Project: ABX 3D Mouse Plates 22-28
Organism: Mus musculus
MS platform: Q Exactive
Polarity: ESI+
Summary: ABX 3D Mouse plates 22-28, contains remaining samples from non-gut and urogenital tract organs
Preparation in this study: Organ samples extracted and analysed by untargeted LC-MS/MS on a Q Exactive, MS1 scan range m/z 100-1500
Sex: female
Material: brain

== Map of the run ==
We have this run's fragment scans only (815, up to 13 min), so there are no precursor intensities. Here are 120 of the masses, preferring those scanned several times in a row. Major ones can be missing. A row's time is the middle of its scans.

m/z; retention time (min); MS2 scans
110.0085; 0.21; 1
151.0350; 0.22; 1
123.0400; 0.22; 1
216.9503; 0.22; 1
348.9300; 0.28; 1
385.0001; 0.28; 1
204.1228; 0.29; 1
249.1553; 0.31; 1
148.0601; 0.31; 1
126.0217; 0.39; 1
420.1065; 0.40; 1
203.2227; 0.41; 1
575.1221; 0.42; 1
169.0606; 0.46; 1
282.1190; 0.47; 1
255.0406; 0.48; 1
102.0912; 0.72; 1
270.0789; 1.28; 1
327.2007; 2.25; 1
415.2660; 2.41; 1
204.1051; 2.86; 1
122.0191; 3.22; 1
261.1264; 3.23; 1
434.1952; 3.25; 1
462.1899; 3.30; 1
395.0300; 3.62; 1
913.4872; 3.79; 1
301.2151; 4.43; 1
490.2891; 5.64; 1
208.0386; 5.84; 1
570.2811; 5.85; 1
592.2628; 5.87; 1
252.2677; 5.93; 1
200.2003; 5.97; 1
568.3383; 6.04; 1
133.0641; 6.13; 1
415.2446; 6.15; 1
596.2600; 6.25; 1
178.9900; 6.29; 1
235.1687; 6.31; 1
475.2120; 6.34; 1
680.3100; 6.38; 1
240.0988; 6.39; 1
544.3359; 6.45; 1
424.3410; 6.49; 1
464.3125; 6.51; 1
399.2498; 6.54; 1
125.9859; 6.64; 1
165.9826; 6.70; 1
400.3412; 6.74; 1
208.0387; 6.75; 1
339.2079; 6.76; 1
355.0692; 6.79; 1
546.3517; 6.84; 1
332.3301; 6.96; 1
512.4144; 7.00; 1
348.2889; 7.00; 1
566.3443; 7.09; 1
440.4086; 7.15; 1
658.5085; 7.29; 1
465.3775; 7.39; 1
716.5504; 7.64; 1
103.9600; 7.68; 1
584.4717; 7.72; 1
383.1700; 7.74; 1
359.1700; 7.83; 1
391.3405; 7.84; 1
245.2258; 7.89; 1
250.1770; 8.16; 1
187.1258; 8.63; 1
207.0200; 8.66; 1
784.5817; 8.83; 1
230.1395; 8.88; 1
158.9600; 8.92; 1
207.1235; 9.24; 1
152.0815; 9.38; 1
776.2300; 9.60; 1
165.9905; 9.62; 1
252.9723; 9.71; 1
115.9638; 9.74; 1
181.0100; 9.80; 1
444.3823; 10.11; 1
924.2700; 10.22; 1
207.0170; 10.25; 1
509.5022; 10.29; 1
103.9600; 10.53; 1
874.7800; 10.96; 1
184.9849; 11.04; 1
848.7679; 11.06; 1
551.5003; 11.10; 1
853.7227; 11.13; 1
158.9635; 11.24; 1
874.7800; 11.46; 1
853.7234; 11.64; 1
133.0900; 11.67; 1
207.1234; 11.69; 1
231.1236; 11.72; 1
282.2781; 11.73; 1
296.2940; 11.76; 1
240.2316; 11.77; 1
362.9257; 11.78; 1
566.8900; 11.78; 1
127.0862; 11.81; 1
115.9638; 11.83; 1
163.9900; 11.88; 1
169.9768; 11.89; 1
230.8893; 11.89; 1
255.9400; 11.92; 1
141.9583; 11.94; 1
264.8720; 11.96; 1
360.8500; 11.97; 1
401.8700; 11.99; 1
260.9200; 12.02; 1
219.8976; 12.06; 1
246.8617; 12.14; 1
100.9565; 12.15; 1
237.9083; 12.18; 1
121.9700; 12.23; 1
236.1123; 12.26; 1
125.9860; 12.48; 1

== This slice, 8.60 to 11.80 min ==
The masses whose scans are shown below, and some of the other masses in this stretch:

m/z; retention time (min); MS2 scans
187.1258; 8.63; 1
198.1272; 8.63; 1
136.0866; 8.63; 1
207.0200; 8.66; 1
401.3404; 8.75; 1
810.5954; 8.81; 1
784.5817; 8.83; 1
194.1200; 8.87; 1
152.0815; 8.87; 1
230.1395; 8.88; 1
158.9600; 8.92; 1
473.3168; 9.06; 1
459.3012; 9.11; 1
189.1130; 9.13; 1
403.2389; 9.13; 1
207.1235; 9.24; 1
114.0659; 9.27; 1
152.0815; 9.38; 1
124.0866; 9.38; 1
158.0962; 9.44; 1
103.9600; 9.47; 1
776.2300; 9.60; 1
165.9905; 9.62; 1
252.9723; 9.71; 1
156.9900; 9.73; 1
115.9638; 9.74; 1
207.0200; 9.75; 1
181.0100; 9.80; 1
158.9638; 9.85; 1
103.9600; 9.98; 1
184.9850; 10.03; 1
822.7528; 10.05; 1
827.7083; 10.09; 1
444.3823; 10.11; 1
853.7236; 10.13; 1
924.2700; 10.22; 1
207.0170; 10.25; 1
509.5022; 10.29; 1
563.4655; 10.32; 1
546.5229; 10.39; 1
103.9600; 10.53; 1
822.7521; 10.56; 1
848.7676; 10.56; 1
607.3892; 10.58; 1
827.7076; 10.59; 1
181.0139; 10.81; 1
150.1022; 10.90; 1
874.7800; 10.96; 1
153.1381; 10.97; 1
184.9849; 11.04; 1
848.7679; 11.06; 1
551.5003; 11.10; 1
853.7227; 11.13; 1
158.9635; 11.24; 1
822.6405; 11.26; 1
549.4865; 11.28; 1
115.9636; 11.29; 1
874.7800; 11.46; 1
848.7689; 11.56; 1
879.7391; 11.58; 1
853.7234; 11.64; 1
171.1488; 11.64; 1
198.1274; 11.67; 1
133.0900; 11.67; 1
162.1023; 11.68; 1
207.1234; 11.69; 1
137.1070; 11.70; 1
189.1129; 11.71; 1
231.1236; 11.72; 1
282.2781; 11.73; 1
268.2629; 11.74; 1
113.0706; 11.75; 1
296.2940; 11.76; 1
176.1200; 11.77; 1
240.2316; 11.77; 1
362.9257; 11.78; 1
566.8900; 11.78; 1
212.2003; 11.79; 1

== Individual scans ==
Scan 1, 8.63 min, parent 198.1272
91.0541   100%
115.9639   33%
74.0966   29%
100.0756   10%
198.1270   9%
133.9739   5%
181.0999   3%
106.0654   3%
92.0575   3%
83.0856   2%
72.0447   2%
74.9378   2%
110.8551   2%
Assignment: Ion formula C14H16N+; adduct and structure open.

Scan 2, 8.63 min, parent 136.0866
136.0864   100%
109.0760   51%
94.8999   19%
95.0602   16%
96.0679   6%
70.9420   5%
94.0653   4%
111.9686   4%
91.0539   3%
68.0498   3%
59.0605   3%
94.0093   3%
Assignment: Ion formula C7H10N3+; adduct and structure open.

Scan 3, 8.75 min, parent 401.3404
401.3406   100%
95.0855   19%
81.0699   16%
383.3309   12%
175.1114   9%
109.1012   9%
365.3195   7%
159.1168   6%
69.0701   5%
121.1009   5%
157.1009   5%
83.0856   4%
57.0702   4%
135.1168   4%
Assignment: [M+H]+, C27H44O2, CC(C)CCCC(C)C1CCC2C3C(=O)C=C4CC(O)CCC4(C)C3CCC12C, 7-Oxocholesterol [level 2] No standard was run, so an isomer is possible.

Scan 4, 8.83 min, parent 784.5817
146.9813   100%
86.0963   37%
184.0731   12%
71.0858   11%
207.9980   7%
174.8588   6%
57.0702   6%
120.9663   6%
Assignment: Likely formula C42H84NO8P ([M+Na]+, ion C42H84NNaO8P+). Class: Glycerophospholipids.

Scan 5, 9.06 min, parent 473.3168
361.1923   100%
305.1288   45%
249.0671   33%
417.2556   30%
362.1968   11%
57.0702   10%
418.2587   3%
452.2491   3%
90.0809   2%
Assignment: Likely formula C29H45O3P ([M+H]+, ion C29H46O3P+). Class: Benzene and substituted derivatives.
Chance of each structure for C29H45O3P [M+H]+: 0.25 CC(C)(C)c1ccc(OP(C)(=O)Oc2ccc(C(C)(C)C)cc2C(C)(C)C)c(C(C)(C)C)c1; 0.14 bis(2,4-ditert-butylphenyl) methyl phosphite, COP(Oc1ccc(C(C)(C)C)cc1C(C)(C)C)Oc1ccc(C(C)(C)C)cc1C(C)(C)C; 0.11 Cc1cc(C(C)(C)C)c(OP(O)Oc2ccc(C(C)(C)C)cc2C(C)(C)C)c(C(C)(C)C)c1; 0.50 not listed

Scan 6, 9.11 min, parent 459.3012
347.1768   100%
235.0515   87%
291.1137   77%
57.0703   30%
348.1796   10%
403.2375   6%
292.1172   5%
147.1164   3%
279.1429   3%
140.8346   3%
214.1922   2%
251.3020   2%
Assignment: Likely formula C28H43O3P ([M+H]+, ion C28H44O3P+). Class: Benzene and substituted derivatives.
Chance of each structure for C28H43O3P [M+H]+: 0.49 bis(2,4-ditert-butylphenyl) hydrogen phosphite, CC(C)(C)c1ccc(OP(O)Oc2ccc(C(C)(C)C)cc2C(C)(C)C)c(C(C)(C)C)c1; 0.03 bis(3,5-ditert-butylphenyl) hydrogen phosphite, CC(C)(C)c1cc(OP(O)Oc2cc(C(C)(C)C)cc(C(C)(C)C)c2)cc(C(C)(C)C)c1; 0.03 bis(3,4-ditert-butylphenyl) hydrogen phosphite, CC(C)(C)c1ccc(OP(O)Oc2ccc(C(C)(C)C)c(C(C)(C)C)c2)cc1C(C)(C)C; 0.45 not listed

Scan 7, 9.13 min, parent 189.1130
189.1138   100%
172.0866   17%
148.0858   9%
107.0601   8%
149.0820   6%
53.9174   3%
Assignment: Ion formula C10H13N4+; adduct and structure open.

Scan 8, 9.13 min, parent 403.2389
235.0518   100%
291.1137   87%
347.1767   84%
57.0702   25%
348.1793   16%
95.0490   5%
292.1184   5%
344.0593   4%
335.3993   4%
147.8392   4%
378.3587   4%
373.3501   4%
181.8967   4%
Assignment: Likely formula C24H35O3P ([M+H]+, ion C24H36O3P+). Class: Benzene and substituted derivatives.
Chance of each structure for C24H35O3P [M+H]+: 0.12 CC(C)(C)c1ccc(OP(O)Oc2ccc(C(C)(C)C)cc2C(C)(C)C)cc1; 0.09 CC(C)(C)c1ccc(OP(O)Oc2ccccc2C(C)(C)C)c(C(C)(C)C)c1; 0.04 CCCCOP(Oc1ccc(C(C)(C)C)cc1)Oc1ccc(C(C)(C)C)cc1 (in silico); 0.75 not listed

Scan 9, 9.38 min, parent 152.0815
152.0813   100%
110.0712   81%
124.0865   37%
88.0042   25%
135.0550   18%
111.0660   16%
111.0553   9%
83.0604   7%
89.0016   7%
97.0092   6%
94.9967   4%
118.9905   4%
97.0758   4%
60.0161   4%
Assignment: Ion formula C7H10N3O+; adduct and structure open.

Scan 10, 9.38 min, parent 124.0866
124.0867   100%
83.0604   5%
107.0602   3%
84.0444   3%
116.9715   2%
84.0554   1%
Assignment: Ion formula C6H10N3+; adduct and structure open. Class: Diazines.

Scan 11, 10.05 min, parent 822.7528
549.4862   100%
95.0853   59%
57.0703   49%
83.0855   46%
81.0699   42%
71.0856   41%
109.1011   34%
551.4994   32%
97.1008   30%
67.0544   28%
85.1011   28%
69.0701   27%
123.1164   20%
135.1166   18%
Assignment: Level 3: TG 48:1 | C51H96O6 | [M+NH4]+. Only the total of carbons and double bonds is known.

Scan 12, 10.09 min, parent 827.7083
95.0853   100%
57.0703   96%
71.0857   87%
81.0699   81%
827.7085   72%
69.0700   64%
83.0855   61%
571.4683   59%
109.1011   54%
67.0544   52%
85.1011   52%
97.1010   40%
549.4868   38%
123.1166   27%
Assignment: Elutes with scan 11, and together they fit one molecule, C51H96O6, as [M+NH4]+ there and [M+Na]+ here. The ion is then C51H96NaO6+.

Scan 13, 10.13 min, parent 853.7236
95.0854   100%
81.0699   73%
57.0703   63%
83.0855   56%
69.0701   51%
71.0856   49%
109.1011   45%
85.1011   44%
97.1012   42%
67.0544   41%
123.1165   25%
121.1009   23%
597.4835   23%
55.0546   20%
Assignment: Likely formula C53H98O6 ([M+Na]+, ion C53H98NaO6+). Class: Glycerolipids.

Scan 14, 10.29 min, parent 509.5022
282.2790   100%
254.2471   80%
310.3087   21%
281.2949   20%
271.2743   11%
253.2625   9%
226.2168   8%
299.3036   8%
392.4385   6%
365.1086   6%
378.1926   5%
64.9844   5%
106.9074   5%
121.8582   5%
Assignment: Likely formula C32H64N2O2 ([M+H]+, ion C32H65N2O2+). Class: Fatty Acyls.
Chance of each structure for C32H64N2O2 [M+H]+: 0.50 N-[2-(tetradecanoylamino)ethyl]hexadecanamide, CCCCCCCCCCCCCCCC(=O)NCCNC(=O)CCCCCCCCCCCCC; 0.50 not listed

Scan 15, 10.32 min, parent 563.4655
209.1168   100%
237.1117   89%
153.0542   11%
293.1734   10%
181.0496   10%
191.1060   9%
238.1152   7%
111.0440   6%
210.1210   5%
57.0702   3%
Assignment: Ion formula C35H63O5+; adduct and structure open.

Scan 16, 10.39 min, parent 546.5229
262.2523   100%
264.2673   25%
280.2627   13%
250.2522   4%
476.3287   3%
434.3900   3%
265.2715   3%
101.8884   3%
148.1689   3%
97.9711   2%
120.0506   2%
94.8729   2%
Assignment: Ion formula C36H68NO2+; adduct and structure open. Class: Fatty Acyls.

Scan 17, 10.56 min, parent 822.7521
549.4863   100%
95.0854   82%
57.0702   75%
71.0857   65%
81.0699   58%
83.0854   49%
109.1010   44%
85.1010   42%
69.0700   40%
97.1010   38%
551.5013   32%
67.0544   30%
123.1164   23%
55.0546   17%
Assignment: Lipid: TG 48:1 (C51H96O6, [M+NH4]+). Sum composition; the individual chains are not resolved.

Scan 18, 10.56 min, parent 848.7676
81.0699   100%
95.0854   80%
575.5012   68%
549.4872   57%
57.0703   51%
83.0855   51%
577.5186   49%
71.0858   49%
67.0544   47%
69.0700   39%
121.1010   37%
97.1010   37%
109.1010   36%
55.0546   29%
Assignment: [M+NH4]+ of TG 50:2, C53H98O6 (rule-based lipid annotation).

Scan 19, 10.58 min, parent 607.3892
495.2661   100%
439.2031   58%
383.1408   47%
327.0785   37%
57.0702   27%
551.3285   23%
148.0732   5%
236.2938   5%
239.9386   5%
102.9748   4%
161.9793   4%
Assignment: Likely formula C38H55O4P ([M+H]+, ion C38H56O4P+). Class: Organic phosphoric acids and derivatives.
Chance of each structure for C38H55O4P [M+H]+: 0.15 CC(C)(C)c1ccc(OP(=O)(Oc2ccc(C(C)(C)C)cc2C(C)(C)C)Oc2ccc(C(C)(C)C)cc2C(C)(C)C)cc1 (in silico); 0.14 (2-tert-butylphenyl) bis(2,4-ditert-butylphenyl) phosphate, CC(C)(C)c1ccc(OP(=O)(Oc2ccccc2C(C)(C)C)Oc2ccc(C(C)(C)C)cc2C(C)(C)C)c(C(C)(C)C)c1; 0.71 not listed

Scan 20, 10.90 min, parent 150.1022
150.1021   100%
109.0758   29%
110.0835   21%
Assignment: Ion formula C8H12N3+; adduct and structure open.

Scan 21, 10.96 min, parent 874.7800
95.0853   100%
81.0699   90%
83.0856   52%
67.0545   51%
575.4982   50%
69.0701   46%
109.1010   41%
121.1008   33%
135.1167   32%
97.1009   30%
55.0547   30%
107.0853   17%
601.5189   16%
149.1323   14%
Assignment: Tentative composition C55H104NO6+.

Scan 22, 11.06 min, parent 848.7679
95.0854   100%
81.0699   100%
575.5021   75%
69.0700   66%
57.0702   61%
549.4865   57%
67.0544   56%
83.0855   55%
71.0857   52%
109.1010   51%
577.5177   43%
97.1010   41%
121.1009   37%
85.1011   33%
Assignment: Level 3: TG 50:2 | C53H98O6 | [M+NH4]+. Only the total of carbons and double bonds is known.

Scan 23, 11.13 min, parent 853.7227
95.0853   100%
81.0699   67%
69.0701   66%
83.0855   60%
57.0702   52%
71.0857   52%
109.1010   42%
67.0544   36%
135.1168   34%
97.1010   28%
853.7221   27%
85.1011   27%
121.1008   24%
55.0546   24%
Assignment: Comes out with scan 22, and the two masses fit one molecule, C53H98O6, as [M+NH4]+ there and [M+Na]+ here. So this ion is probably C53H98NaO6+.

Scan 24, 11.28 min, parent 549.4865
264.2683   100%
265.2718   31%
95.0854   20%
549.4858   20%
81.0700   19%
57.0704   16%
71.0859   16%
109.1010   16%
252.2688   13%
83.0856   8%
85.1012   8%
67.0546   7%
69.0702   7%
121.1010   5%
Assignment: Tentative composition C35H65O4+. This scan alone may not settle the call. Much of the strong signal is not assigned to this ion.

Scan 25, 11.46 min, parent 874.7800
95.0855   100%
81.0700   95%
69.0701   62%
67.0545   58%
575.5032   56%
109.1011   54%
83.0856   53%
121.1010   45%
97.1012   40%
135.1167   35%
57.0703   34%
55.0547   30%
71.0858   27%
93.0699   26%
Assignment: [M+NH4]+ of TG 52:3, C55H100O6 (rule-based lipid annotation).

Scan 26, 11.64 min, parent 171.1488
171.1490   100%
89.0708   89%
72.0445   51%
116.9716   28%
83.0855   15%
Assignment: Likely formula C9H18N2O ([M+H]+, ion C9H19N2O+).
Chance of each structure for C9H18N2O [M+H]+: 0.24 3-Cyclohexyl-1,1-dimethylurea, CN(C)C(=O)NC1CCCCC1; 0.76 not listed

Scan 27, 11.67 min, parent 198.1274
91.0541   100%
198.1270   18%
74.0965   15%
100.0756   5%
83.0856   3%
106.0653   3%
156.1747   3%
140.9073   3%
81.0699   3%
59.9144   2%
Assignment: Ion formula C14H16N+; adduct and structure open. Class: Benzene and substituted derivatives.

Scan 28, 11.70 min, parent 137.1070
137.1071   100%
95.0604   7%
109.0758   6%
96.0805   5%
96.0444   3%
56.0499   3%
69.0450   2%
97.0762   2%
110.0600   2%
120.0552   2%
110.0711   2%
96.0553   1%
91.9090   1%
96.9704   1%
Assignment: Ion formula C8H13N2+; adduct and structure open.

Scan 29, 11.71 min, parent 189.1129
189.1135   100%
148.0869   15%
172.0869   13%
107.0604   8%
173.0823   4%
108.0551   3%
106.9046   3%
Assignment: Ion formula C10H13N4+; adduct and structure open.

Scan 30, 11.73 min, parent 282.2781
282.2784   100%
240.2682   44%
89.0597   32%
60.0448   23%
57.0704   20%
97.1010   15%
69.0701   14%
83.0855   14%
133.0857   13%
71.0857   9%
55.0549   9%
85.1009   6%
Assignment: Ion formula C18H36NO+; adduct and structure open.
Chance of each structure: 0.44 N-[(E)-hexadec-2-enyl]acetamide, CCCCCCCCCCCCCC=CCNC(C)=O as [M+H]+; 0.08 N-[(2S,3R)-3-hydroxyhexadecan-2-yl]acetamide, CCCCCCCCCCCCCC(O)C(C)NC(C)=O as [M+H-H2O]+; 0.48 not listed

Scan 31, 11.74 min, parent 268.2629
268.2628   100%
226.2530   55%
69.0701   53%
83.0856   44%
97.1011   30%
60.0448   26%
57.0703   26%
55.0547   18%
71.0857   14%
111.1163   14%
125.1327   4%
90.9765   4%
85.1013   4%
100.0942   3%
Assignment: Tentative composition C17H34NO+.

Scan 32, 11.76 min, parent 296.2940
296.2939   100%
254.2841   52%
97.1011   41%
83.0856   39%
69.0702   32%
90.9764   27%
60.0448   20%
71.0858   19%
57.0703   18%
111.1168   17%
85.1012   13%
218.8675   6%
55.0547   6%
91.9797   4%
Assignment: Ion formula C19H38NO+; adduct and structure open.

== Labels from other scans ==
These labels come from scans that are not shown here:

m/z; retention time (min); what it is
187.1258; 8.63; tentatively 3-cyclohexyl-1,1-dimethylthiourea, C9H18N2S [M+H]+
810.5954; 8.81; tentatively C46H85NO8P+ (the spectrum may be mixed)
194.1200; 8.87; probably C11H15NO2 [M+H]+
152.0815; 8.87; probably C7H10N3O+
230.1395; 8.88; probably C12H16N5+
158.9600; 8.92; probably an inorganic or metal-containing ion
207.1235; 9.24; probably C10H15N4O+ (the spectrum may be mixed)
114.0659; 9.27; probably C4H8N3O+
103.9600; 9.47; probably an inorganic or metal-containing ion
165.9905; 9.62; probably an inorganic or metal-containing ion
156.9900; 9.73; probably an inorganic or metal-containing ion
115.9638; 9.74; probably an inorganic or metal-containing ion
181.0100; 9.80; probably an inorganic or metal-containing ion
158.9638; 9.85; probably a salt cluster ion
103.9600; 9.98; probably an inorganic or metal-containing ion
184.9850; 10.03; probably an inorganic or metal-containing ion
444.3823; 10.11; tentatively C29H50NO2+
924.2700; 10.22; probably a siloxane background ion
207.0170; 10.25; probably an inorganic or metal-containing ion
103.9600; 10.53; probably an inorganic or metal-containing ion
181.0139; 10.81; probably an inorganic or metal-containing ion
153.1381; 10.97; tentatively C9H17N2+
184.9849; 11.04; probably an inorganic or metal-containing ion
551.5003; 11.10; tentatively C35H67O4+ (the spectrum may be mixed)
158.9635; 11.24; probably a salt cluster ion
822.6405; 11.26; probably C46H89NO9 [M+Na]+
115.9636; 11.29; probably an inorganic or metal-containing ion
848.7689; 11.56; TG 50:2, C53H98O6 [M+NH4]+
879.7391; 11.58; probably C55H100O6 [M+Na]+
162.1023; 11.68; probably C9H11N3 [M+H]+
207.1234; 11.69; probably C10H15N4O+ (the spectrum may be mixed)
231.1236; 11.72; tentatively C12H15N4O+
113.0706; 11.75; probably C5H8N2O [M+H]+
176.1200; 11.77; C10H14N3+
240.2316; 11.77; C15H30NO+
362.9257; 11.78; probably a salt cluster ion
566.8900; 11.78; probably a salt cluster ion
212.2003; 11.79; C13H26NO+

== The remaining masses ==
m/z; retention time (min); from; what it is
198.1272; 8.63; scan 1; C14H16N+
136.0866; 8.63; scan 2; C7H10N3+
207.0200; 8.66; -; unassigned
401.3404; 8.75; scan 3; putatively 7-Oxocholesterol, C27H44O2 [M+H]+
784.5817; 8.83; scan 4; probably C42H84NO8P [M+Na]+
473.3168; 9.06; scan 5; probably C29H45O3P [M+H]+
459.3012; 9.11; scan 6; probably C28H43O3P [M+H]+
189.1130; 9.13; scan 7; C10H13N4+
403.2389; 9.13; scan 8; probably C24H35O3P [M+H]+
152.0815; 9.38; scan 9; C7H10N3O+
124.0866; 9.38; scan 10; C6H10N3+
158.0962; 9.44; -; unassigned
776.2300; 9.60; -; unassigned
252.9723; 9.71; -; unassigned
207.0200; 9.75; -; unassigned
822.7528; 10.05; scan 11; TG 48:1, C51H96O6 [M+NH4]+
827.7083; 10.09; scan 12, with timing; probably [M+Na]+ of the molecule that gives 822.7528 (TG 48:1)
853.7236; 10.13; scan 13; probably C53H98O6 [M+Na]+
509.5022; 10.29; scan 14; probably C32H64N2O2 [M+H]+
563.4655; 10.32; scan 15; C35H63O5+
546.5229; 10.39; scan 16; C36H68NO2+
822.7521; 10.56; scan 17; TG 48:1, C51H96O6 [M+NH4]+
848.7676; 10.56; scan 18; TG 50:2, C53H98O6 [M+NH4]+
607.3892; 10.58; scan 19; probably C38H55O4P [M+H]+
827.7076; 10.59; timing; probably [M+Na]+ of the molecule that gives 822.7521 (TG 48:1)
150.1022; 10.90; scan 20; C8H12N3+
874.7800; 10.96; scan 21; tentatively C55H104NO6+
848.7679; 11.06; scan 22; TG 50:2, C53H98O6 [M+NH4]+
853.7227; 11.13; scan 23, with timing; probably [M+Na]+ of the molecule that gives 848.7679 (TG 50:2)
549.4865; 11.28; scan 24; tentatively C35H65O4+ (the spectrum may be mixed)
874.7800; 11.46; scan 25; TG 52:3, C55H100O6 [M+NH4]+
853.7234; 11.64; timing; probably [M+Na]+ of the molecule that gives 848.7689 (TG 50:2)
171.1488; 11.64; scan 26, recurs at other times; probably C9H18N2O [M+H]+ (perhaps background, or a peak's tail)
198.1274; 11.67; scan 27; C14H16N+
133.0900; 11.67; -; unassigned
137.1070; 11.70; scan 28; C8H13N2+
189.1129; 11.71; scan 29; C10H13N4+
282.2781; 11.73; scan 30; C18H36NO+
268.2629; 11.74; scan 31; tentatively C17H34NO+
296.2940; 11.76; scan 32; C19H38NO+

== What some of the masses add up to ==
- At 10.05 min, 2 masses probably come from one molecule, TG 48:1 (C51H96O6): 822.7528 [M+NH4]+ and 827.7083 [M+Na]+.
- At 10.56 min, 2 masses probably come from one molecule, TG 48:1 (C51H96O6): 822.7521 [M+NH4]+ and 827.7076 [M+Na]+.
- At 11.06 min, 2 masses probably come from one molecule, TG 50:2 (C53H98O6): 848.7679 [M+NH4]+ and 853.7227 [M+Na]+.
- At 11.56 min, 2 masses probably come from one molecule, TG 50:2 (C53H98O6): 848.7689 [M+NH4]+ and 853.7234 [M+Na]+.